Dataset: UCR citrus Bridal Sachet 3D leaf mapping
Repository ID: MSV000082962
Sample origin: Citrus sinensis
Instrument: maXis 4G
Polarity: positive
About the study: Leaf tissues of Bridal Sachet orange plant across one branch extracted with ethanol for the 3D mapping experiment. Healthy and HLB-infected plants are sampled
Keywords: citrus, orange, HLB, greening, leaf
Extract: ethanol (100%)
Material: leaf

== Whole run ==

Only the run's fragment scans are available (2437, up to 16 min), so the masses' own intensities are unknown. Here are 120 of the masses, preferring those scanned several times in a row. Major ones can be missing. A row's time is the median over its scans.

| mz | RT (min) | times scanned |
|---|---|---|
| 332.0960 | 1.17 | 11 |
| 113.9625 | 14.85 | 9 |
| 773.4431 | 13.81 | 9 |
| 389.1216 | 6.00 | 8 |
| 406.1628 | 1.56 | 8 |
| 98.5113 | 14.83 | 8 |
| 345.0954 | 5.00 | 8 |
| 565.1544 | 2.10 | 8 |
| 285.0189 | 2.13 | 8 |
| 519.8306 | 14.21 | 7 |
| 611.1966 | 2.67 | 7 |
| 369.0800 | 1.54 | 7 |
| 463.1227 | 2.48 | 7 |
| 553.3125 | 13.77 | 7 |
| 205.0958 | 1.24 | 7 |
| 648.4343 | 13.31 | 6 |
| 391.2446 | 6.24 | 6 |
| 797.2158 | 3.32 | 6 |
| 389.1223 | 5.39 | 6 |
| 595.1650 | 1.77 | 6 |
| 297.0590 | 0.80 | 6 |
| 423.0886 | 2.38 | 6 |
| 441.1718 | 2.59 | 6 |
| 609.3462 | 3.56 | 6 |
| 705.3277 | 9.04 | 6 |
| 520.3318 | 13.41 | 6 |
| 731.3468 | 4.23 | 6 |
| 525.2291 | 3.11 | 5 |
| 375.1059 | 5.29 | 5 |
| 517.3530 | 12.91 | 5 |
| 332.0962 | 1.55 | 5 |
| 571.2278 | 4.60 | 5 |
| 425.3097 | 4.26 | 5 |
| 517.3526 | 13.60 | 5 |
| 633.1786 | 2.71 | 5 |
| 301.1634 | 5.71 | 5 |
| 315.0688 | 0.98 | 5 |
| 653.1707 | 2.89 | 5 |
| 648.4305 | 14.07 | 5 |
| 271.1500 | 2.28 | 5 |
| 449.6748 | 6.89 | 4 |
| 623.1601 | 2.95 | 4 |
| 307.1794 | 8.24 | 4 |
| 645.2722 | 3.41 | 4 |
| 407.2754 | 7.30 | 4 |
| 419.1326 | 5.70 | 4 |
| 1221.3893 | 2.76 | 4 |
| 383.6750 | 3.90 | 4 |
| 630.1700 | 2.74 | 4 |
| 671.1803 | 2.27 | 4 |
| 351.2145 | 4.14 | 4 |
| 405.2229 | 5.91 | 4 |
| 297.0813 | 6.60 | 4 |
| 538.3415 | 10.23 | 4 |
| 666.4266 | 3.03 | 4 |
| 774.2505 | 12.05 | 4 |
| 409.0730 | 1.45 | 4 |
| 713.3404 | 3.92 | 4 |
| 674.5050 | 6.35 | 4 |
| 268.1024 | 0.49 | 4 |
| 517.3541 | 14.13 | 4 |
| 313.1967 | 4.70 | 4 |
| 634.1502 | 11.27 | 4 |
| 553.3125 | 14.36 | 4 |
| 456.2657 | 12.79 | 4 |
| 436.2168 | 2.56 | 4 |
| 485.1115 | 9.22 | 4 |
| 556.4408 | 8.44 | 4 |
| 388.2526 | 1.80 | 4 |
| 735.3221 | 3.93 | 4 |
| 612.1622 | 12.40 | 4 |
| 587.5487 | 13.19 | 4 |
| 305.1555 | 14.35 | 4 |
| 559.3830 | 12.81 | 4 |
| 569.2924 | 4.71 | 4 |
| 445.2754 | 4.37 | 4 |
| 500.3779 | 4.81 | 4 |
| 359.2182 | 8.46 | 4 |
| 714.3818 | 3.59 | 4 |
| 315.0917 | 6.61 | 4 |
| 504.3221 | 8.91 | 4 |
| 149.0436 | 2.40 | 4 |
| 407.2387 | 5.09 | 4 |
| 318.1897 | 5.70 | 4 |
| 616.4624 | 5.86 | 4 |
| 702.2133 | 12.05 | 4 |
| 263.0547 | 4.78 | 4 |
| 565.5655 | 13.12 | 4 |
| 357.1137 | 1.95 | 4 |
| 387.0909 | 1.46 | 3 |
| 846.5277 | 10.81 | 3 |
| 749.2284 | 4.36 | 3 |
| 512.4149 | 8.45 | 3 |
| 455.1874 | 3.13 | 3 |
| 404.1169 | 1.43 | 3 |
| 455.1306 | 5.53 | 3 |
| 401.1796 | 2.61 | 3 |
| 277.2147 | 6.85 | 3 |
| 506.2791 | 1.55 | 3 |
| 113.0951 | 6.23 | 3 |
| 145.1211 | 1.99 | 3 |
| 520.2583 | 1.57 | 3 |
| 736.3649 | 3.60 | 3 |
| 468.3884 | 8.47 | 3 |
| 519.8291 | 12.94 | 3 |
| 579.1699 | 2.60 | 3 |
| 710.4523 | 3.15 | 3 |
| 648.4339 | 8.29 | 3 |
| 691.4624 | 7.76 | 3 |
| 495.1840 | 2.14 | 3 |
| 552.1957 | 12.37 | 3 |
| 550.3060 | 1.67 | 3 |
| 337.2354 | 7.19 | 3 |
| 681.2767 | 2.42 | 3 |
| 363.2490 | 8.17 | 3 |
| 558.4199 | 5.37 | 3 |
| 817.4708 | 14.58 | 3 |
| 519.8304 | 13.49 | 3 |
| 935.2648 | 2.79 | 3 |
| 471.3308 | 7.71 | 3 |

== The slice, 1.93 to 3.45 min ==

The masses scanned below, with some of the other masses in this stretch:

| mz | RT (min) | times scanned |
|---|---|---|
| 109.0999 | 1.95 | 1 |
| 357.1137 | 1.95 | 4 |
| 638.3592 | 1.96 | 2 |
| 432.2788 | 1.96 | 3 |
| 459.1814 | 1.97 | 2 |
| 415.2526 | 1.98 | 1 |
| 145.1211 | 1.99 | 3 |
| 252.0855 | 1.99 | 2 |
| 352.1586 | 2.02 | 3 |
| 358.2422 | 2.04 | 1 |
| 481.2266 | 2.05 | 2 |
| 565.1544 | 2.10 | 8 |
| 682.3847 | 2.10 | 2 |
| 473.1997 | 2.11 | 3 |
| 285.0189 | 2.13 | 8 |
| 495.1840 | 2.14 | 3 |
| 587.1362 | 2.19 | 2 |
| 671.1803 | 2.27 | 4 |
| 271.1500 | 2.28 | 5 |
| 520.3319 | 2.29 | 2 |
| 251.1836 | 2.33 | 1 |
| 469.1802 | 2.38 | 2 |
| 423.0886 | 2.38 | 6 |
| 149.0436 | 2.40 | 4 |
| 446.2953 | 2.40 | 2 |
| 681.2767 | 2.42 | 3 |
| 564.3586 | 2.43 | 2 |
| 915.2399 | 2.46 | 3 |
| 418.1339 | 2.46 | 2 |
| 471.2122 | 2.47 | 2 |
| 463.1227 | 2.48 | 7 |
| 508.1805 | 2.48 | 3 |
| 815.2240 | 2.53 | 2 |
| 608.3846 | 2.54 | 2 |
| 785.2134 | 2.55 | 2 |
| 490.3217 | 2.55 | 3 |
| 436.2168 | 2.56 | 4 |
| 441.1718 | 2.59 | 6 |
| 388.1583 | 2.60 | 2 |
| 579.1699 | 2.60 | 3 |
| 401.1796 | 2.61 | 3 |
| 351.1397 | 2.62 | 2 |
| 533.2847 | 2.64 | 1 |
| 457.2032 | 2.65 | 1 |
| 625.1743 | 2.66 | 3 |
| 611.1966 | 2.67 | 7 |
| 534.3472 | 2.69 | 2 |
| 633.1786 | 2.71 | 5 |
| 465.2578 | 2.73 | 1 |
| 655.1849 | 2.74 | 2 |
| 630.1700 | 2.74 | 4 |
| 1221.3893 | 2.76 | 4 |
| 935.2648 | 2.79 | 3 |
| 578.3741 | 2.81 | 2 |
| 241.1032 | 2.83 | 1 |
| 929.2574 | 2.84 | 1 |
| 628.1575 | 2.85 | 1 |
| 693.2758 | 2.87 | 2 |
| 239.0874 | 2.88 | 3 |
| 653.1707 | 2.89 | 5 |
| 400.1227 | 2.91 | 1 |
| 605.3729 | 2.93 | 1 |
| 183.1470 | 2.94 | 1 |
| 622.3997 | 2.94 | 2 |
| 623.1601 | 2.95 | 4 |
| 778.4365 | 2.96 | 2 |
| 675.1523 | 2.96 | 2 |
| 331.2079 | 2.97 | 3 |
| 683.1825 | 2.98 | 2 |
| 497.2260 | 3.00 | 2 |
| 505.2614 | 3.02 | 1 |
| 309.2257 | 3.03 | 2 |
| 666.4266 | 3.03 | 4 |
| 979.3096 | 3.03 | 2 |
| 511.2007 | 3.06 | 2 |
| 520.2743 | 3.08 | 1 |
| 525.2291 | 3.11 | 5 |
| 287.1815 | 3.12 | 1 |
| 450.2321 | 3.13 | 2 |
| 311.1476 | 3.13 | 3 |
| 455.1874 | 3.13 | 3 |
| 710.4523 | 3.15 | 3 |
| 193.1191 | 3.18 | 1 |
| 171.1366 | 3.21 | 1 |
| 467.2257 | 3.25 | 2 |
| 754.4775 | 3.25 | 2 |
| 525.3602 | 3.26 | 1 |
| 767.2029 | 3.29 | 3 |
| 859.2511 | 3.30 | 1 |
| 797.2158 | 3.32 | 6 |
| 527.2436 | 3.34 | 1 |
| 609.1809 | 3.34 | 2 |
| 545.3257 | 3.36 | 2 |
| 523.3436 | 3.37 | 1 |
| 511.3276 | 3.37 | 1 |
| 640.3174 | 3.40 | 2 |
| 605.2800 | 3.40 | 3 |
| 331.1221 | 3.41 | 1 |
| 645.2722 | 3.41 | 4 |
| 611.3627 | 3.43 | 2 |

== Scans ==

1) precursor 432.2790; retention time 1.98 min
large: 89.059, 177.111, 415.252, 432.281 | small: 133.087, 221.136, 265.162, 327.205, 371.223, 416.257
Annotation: [M+NH4]+ of C18H38O10, probably Nonaethylene glycol, OCCOCCOCCOCCOCCOCCOCCOCCOCCO. Confidence 0.84.
Ranked candidates for C18H38O10 [M+NH4]+: Nonaethylene glycol, OCCOCCOCCOCCOCCOCCOCCOCCOCCO (0.84) | other (0.16)
Peak formulas, by exact mass: 89.059 C4H9O2+ from *CCOCCO | 133.087 C6H13O3+ from *CCOCCOCCO | 177.111 C8H17O4+ from *CCOCCOCCOCCO | 221.136 C10H21O5+ from *CCOCCOCCOCCOCCO | 371.223 C16H35O9+ from *OCCOCCOCCOCCOCCOCCOCCOCCO | 415.252 C18H39O10+ | 432.281 precursor

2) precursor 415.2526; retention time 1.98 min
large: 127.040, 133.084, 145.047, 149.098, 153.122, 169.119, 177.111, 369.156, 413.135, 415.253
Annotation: Comes out with scan 1, and the two masses fit one molecule, C18H38O10, as [M+NH4]+ there and [M+H]+ here. So this ion is probably C18H39O10+.

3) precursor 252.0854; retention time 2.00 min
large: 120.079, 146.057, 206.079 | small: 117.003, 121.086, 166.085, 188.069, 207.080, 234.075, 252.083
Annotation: [M+H]+ of C12H13NO5; best candidate, uncertain: n-carboxyacetyl-d-phenylalanine, O=C(O)CC(=O)NC(Cc1ccccc1)C(=O)O. Confidence 0.66.
Ranked candidates for C12H13NO5 [M+H]+: n-carboxyacetyl-d-phenylalanine, O=C(O)CC(=O)NC(Cc1ccccc1)C(=O)O (0.66) | other (0.34)
Peak formulas, by exact mass: 120.079 C8H10N+ | 166.085 C9H12NO2+ | 188.069 C11H10NO2+ | 206.079 C11H12NO3+ | 234.075 C12H12NO4+ | 252.083 precursor

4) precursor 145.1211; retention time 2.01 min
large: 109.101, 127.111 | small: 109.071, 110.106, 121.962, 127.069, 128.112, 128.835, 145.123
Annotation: C8H17O2+; most likely C8H16O2 as [M+H]+. No structure assigned. Confidence 0.86.
Ranked candidates for C8H16O2 [M+H]+: Tetrahydro-2,5-dimethyl-2H-pyranmethanol, CC1CCC(C)(CO)OC1 (0.13) | other (0.87)
Peak formulas, by exact mass: 109.101 C8H13+ | 127.111 C8H15O+ | 145.123 precursor

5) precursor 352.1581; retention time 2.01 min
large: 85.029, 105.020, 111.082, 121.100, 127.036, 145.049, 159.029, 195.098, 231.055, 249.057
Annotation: Ion formula C14H26NO9+; adduct and structure open. A better scan would help confirm this. Confidence 0.97.
Peak formulas, by exact mass: 85.029 C4H5O2+ | 121.100 C9H13+ | 145.049 C6H9O4+ | 159.029 C6H7O5+ | 249.057 C9H13O8+

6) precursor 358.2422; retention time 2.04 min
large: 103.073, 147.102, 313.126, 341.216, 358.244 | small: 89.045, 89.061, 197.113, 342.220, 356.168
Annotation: C15H36NO8+; most likely C15H32O8 as [M+NH4]+. No structure assigned. A better scan would help confirm this. Confidence 0.92.
Ranked candidates for C15H32O8 [M+NH4]+: COCCOCCOCCOCCOCCOCCOCCO (0.40) | OCCCOCCOCCOCCOCCOCCOCCO (0.22) | CC(O)COCCOCCOCCOCCOCCOCCO (0.03) | other (0.35)
Peak formulas, by exact mass: 147.102 C7H15O3+ | 341.216 C15H33O8+ | 358.244 precursor

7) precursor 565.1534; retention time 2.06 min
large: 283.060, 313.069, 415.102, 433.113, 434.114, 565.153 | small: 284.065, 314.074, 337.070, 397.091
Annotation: C26H29O14+; most likely C26H28O14 as [M+H]+. No structure assigned. Confidence 0.99.
Ranked candidates for C26H28O14 [M+H]+: Isovitexin 2''-O-arabinoside, O=c1cc(-c2ccc(O)cc2)oc2cc(O)c(C3OC(CO)C(O)C(O)C3OC3OCC(O)C(O)C3O)c(O)c12 (0.10) | O=c1cc(-c2ccc(O)cc2)oc2c(C3OC(CO)C(O)C(O)C3OC3OCC(O)C(O)C3O)c(O)cc(O)c12 (0.06) | O=c1cc(-c2ccc(O)cc2)oc2c(C3OC(CO)C(O)C(O)C3OC3OC(CO)C(O)C3O)c(O)cc(O)c12 (0.04) | other (0.80)
Peak formulas, by exact mass: 283.060 C16H11O5+ | 313.069 C17H13O6+ | 337.070 C19H13O6+ | 397.091 C21H17O8+ | 415.102 C21H19O9+ | 433.113 C21H21O10+ | 565.153 precursor

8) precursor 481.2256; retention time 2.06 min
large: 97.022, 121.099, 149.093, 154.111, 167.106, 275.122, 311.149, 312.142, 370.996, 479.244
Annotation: Ion formula C21H37O12+; adduct and structure open. A better scan would help confirm this.

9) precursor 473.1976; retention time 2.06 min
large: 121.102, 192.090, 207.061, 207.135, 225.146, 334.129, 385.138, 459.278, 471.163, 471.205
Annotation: Best ion formula, uncertain: C22H33O11+. A better scan would help confirm this. Much of the strong signal is not assigned to this ion.

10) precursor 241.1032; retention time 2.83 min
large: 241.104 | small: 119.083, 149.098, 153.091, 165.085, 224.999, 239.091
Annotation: Best ion formula, uncertain: C10H18NaO5+. Another ion of the same compound would help confirm this.

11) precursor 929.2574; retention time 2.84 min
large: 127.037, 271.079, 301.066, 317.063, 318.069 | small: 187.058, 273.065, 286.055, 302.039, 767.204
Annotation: C40H49O25+; most likely C40H52O27 as [M+H-2H2O]+. No structure assigned. Confidence 0.75.
Peak formulas, by exact mass: 127.037 C6H7O3+ | 187.058 C8H11O5+ | 271.079 C12H15O7+ | 317.063 C16H13O7+

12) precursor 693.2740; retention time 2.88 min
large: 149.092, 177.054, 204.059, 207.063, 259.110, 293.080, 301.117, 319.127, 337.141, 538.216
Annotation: Best ion formula, uncertain: C35H41N4O11+. A better scan would help confirm this. Confidence 0.69.
Peak formulas, by exact mass: 149.092 C5H13N2O3+ | 177.054 C10H9O3+ | 204.059 C6H10N3O5+ | 259.110 C19H15O+ | 301.117 C16H17N2O4+ | 319.127 C16H19N2O5+

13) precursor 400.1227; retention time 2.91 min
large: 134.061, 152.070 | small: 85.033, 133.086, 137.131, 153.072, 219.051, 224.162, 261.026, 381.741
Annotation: Best ion formula, uncertain: C17H22NO10+. A better scan would help confirm this. Confidence 0.77.
Peak formulas, by exact mass: 133.086 C6H13O3+ | 134.061 C8H8NO+ | 152.070 C8H10NO2+

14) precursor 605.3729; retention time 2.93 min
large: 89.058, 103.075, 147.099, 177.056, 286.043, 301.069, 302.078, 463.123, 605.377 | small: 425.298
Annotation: Best ion formula, uncertain: C27H57O14+. A better scan would help confirm this.

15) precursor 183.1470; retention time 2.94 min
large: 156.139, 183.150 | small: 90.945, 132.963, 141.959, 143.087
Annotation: C10H19N2O+; most likely C10H18N2O as [M+H]+. No structure assigned. A better scan would help confirm this. Confidence 0.86.
Peak formulas, by exact mass: 156.139 C9H18NO+ | 183.150 precursor

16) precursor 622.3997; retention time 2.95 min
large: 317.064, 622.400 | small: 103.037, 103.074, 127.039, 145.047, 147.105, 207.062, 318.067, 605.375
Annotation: Best ion formula, uncertain: C27H60NO14+.

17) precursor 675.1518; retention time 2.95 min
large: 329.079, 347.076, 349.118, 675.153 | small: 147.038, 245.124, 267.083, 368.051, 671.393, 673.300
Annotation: Best ion formula, uncertain: C29H32NaO17+. Confidence 0.85.
Peak formulas, by exact mass: 347.076 C17H15O8+ | 675.153 precursor

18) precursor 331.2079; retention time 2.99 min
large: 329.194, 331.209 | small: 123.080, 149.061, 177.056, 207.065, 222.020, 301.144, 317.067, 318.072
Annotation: Ion formula C15H32NaO6+; adduct and structure open. Another ion of the same compound would help confirm this.

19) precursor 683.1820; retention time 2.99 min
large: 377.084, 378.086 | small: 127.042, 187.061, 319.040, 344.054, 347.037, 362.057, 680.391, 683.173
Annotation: C30H35O18+; most likely C30H34O18 as [M+H]+. No structure assigned. A better scan would help confirm this. Confidence 0.91.
Peak formulas, by exact mass: 347.037 C16H11O9+ | 377.084 C18H17O9+ | 683.173 precursor

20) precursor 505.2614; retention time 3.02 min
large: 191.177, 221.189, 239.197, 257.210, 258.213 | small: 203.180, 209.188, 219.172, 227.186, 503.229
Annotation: Best ion formula, uncertain: C24H41O11+. A better scan would help confirm this. Confidence 0.73.
Peak formulas, by exact mass: 191.177 C14H23+ | 203.180 C15H23+ | 209.188 C14H25O+ | 219.172 C15H23O+ | 221.189 C15H25O+ | 257.210 C15H29O3+

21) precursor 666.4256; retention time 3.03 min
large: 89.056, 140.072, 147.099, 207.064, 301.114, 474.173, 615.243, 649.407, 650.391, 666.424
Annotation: Best ion formula, uncertain: C29H64NO15+. A better scan would help confirm this.

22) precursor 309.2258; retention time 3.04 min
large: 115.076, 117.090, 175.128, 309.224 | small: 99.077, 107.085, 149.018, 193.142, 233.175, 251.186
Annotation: C15H33O6+; most likely C15H32O6 as [M+H]+. No structure assigned. A better scan would help confirm this. Confidence 0.75.
Ranked candidates for C15H32O6 [M+H]+: PPG (5), CC(O)COC(C)COC(C)COC(C)COC(C)CO (0.22) | CC(O)COC(C)COCC(C)OCC(C)OCC(C)O (0.03) | other (0.75)
Peak formulas, by exact mass: 107.085 C8H11+ | 115.076 C6H11O2+ | 117.090 C6H13O2+ | 193.142 C9H21O4+ | 233.175 C12H25O4+ | 251.186 C12H27O5+ | 309.224 precursor

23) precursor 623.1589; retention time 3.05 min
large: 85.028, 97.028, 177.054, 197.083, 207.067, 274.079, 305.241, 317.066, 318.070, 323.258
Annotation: Best ion formula, uncertain: C28H31O16+. A better scan would help confirm this.

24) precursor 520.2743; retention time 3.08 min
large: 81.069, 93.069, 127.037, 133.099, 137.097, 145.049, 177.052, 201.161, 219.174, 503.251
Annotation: Best ion formula, uncertain: C24H42NO11+. Confidence 0.59.
Peak formulas, by exact mass: 81.069 C6H9+ | 93.069 C7H9+ | 127.037 C6H7O3+ | 137.097 C9H13O+ | 145.049 C6H9O4+ | 177.052 C10H9O3+ | 219.174 C15H23O+ | 503.251 C24H39O11+

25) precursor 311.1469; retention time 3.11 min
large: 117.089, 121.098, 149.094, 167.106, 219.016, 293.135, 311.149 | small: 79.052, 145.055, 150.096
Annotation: Ion formula C16H23O6+; adduct and structure open. A better scan would help confirm this.

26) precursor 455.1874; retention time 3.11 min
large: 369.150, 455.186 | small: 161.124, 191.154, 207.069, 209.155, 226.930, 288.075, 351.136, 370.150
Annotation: C20H32NaO10+; most likely C20H32O10 as [M+Na]+. No structure assigned. A better scan would help confirm this. Confidence 0.76.
Peak formulas, by exact mass: 209.155 C13H21O2+ | 455.186 precursor

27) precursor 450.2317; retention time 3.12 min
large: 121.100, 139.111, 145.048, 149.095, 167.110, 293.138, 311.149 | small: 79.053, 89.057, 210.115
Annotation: Comes out with scan 26, and the two masses fit one molecule, C20H32O10, as [M+Na]+ there and [M+NH4]+ here. So this ion is probably C20H36NO10+.

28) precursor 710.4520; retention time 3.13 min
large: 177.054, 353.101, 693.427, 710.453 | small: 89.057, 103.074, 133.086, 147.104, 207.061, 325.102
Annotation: Best ion formula, uncertain: C31H68NO16+. A better scan would help confirm this.

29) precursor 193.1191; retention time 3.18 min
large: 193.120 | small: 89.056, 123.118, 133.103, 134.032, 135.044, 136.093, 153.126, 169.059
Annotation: Ion formula C10H18NaO2+; adduct and structure open. Another ion of the same compound would help confirm this.

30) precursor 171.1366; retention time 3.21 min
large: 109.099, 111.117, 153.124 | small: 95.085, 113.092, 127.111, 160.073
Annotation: Ion formula C10H19O2+; adduct and structure open. A better scan would help confirm this.

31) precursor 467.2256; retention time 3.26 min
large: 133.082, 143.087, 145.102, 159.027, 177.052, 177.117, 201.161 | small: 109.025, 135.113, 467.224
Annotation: Best ion formula, uncertain: C24H35O9+. A better scan would help confirm this. Confidence 0.78.
Peak formulas, by exact mass: 145.102 C11H13+ | 159.027 C6H7O5+ | 201.161 C15H21+ | 467.224 precursor

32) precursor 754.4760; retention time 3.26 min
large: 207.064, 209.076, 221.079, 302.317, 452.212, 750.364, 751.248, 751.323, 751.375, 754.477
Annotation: Best ion formula, uncertain: C33H72NO17+. A better scan would help confirm this.

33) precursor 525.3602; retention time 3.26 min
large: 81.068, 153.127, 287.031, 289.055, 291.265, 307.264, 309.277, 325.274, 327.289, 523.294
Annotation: Best ion formula, uncertain: C26H53O10+. A better scan would help confirm this. Much of the strong signal is not assigned to this ion.

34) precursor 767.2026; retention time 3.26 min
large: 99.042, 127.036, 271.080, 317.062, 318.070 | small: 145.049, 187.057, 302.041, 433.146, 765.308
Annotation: Best ion formula, uncertain: C34H39O20+. Confidence 0.61.
Peak formulas, by exact mass: 145.049 C6H9O4+ | 271.080 C12H15O7+ | 317.062 C16H13O7+ | 433.146 C22H25O9+

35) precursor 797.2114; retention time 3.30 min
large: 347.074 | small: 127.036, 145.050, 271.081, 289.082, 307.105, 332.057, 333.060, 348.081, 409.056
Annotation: Best ion formula, uncertain: C35H41O21+. Confidence 0.58.
Peak formulas, by exact mass: 145.050 C6H9O4+ | 271.081 C12H15O7+ | 289.082 C19H13O3+ | 333.060 C16H13O8+ | 347.074 C17H15O8+

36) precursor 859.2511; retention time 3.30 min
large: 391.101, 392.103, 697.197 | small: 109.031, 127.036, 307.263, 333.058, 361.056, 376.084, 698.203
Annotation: C37H47O23+; most likely C37H46O23 as [M+H]+. No structure assigned. Confidence 0.87.
Peak formulas, by exact mass: 307.263 C20H35O2+ | 333.058 C16H13O8+ | 391.101 C19H19O9+ | 697.197 C31H37O18+

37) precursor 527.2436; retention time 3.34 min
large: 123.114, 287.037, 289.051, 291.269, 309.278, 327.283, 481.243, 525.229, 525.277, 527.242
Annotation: Not annotated.

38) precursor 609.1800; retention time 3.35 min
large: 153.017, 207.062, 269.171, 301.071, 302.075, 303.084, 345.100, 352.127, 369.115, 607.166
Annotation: Best ion formula, uncertain: C28H33O15+.

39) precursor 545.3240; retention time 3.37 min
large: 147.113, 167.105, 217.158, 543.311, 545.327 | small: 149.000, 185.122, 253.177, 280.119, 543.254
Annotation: Ranked ion formulas (unconfirmed): C27H49N2O7S+, score 0.16.

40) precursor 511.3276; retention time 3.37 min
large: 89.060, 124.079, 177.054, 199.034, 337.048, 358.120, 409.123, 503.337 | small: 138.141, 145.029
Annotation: Best ion formula, uncertain: C28H47O8+. Much of the strong signal is not assigned to this ion.

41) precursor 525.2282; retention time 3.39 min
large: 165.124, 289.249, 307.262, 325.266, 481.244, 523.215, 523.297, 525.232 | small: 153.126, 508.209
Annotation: Best ion formula, uncertain: C24H38NaO11+. A better scan would help confirm this.

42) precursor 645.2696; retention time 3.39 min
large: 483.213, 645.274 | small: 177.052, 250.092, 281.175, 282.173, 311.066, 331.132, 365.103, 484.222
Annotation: Neutral losses: C6H10O5 to 483.213.

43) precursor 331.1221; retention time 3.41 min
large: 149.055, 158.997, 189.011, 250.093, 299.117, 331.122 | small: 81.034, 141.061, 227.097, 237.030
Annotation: Best ion formula, uncertain: C16H19N4O2S+. Another ion of the same compound would help confirm this.

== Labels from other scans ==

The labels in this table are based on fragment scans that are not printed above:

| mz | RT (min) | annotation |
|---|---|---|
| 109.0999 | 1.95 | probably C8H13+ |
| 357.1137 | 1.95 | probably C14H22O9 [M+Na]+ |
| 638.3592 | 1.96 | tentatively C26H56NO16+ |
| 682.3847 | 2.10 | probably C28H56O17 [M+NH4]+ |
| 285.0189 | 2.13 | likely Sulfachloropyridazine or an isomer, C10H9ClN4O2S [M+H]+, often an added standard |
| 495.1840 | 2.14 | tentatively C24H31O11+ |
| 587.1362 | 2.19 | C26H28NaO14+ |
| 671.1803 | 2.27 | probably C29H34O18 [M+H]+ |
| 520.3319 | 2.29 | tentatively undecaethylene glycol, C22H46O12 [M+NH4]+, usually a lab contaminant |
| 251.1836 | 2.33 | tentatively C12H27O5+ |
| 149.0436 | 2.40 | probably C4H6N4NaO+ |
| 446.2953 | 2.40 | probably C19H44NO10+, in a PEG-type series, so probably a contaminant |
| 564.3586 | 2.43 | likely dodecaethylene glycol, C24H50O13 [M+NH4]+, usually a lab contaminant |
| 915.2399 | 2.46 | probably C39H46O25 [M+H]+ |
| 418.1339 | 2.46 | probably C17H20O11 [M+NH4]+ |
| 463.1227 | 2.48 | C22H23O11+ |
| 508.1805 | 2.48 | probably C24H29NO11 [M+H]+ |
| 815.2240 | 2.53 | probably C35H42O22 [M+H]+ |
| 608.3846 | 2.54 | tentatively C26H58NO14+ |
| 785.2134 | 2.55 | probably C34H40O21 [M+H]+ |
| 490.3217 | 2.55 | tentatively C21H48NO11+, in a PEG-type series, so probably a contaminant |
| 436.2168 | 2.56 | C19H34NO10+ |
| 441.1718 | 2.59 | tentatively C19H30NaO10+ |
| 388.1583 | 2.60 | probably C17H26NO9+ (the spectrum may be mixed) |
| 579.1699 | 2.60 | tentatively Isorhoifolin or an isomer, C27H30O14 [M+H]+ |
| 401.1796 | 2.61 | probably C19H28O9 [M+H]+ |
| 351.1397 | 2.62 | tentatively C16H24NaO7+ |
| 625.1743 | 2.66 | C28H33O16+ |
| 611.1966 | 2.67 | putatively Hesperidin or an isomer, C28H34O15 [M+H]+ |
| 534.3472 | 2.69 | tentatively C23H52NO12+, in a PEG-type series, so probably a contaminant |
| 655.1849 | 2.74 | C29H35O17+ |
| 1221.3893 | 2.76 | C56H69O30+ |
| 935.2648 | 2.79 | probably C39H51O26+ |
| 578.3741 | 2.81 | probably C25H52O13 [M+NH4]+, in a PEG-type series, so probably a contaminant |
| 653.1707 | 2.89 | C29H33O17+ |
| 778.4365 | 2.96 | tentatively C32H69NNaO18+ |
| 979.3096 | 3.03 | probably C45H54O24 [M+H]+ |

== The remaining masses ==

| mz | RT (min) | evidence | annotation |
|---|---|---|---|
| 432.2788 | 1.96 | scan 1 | likely Nonaethylene glycol, C18H38O10 [M+NH4]+, usually a lab contaminant |
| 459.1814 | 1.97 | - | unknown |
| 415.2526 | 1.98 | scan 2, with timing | probably [M+H]+ of the molecule that gives 432.2788 (likely Nonaethylene glycol), usually a lab contaminant |
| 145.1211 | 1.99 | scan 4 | probably C8H16O2 [M+H]+ |
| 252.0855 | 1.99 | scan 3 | tentatively n-carboxyacetyl-d-phenylalanine, C12H13NO5 [M+H]+ |
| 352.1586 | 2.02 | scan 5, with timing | probably [M+NH4]+ of the molecule that gives 357.1137 (C14H22O9) |
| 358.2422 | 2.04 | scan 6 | probably C15H32O8 [M+NH4]+, in a PEG-type series, so probably a contaminant |
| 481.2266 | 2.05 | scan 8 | probably C21H37O12+ |
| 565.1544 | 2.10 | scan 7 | probably C26H28O14 [M+H]+ |
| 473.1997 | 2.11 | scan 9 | tentatively C22H33O11+ (the spectrum may be mixed) |
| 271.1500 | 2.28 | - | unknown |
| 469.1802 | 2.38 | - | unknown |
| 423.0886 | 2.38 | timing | probably [M+Na]+ of the molecule that gives 418.1339 (C17H20O11) |
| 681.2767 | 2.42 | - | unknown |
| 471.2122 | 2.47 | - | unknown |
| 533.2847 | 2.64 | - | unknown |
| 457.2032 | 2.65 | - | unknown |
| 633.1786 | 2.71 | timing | probably [M+Na]+ of the molecule that gives 611.1966 (putatively Hesperidin or an isomer) |
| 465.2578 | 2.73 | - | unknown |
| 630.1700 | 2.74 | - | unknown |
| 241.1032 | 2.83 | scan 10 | tentatively C10H18NaO5+ |
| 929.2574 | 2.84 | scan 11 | probably C40H52O27 [M+H-2H2O]+ |
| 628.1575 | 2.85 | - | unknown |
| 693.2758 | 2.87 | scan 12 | tentatively C35H41N4O11+ |
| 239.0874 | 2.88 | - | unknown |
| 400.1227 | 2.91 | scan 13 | tentatively C17H22NO10+ |
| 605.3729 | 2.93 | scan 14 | tentatively C27H57O14+ |
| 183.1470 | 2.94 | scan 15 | probably C10H18N2O [M+H]+ |
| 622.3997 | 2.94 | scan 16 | tentatively C27H60NO14+, in a PEG-type series, so probably a contaminant |
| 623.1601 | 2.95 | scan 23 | tentatively C28H31O16+ |
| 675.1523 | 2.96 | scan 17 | tentatively C29H32NaO17+ |
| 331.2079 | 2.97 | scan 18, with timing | probably [M+Na]+ of the molecule that gives 309.2257 (C15H32O6) |
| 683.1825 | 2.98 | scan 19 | probably C30H34O18 [M+H]+ |
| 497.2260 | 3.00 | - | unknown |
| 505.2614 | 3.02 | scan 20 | tentatively C24H41O11+ |
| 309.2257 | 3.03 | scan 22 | probably C15H32O6 [M+H]+ |
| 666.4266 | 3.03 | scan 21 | tentatively C29H64NO15+, in a PEG-type series, so probably a contaminant |
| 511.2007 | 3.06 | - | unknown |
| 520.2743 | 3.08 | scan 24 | tentatively C24H42NO11+ |
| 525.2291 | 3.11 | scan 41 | tentatively C24H38NaO11+ |
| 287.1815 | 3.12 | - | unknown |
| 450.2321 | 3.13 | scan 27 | probably C20H32O10 [M+NH4]+ |
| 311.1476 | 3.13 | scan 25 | probably C16H23O6+ |
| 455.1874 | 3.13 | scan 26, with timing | probably [M+Na]+ of the molecule that gives 450.2321 (C20H32O10) |
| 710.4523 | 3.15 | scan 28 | tentatively C31H68NO16+, in a PEG-type series, so probably a contaminant |
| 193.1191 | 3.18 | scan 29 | probably C10H18NaO2+ |
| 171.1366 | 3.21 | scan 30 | probably C10H19O2+ |
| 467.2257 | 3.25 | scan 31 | tentatively C24H35O9+ |
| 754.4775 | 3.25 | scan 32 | tentatively C33H72NO17+, in a PEG-type series, so probably a contaminant |
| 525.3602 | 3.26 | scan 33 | tentatively C26H53O10+ (the spectrum may be mixed) |
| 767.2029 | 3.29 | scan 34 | tentatively C34H39O20+ |
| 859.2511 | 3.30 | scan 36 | probably C37H46O23 [M+H]+ |
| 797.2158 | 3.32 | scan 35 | tentatively C35H41O21+ |
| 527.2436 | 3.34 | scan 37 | unknown |
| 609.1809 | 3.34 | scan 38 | tentatively C28H33O15+ |
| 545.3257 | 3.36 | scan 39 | unknown |
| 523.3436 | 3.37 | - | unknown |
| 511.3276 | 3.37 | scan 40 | tentatively C28H47O8+ (the spectrum may be mixed) |
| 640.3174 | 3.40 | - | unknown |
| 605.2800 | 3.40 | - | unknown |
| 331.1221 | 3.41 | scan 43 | tentatively C16H19N4O2S+ |
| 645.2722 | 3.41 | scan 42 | unknown |
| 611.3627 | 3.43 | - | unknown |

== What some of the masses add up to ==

- At 1.95 min, 2 masses probably come from one molecule, C14H22O9: 357.1137 [M+Na]+ and 352.1586 [M+NH4]+.
- At 1.96 min, 2 masses probably come from one molecule, likely Nonaethylene glycol (C18H38O10), usually a lab contaminant: 432.2788 [M+NH4]+ and 415.2526 [M+H]+.
- At 2.46 min, 2 masses probably come from one molecule, C17H20O11: 418.1339 [M+NH4]+ and 423.0886 [M+Na]+.
- At 2.67 min, 2 masses probably come from one molecule, putatively Hesperidin or an isomer (C28H34O15): 611.1966 [M+H]+ and 633.1786 [M+Na]+.
- At 3.03 min, 2 masses probably come from one molecule, C15H32O6: 309.2257 [M+H]+ and 331.2079 [M+Na]+.
- At 3.13 min, 2 masses probably come from one molecule, C20H32O10: 450.2321 [M+NH4]+ and 455.1874 [M+Na]+.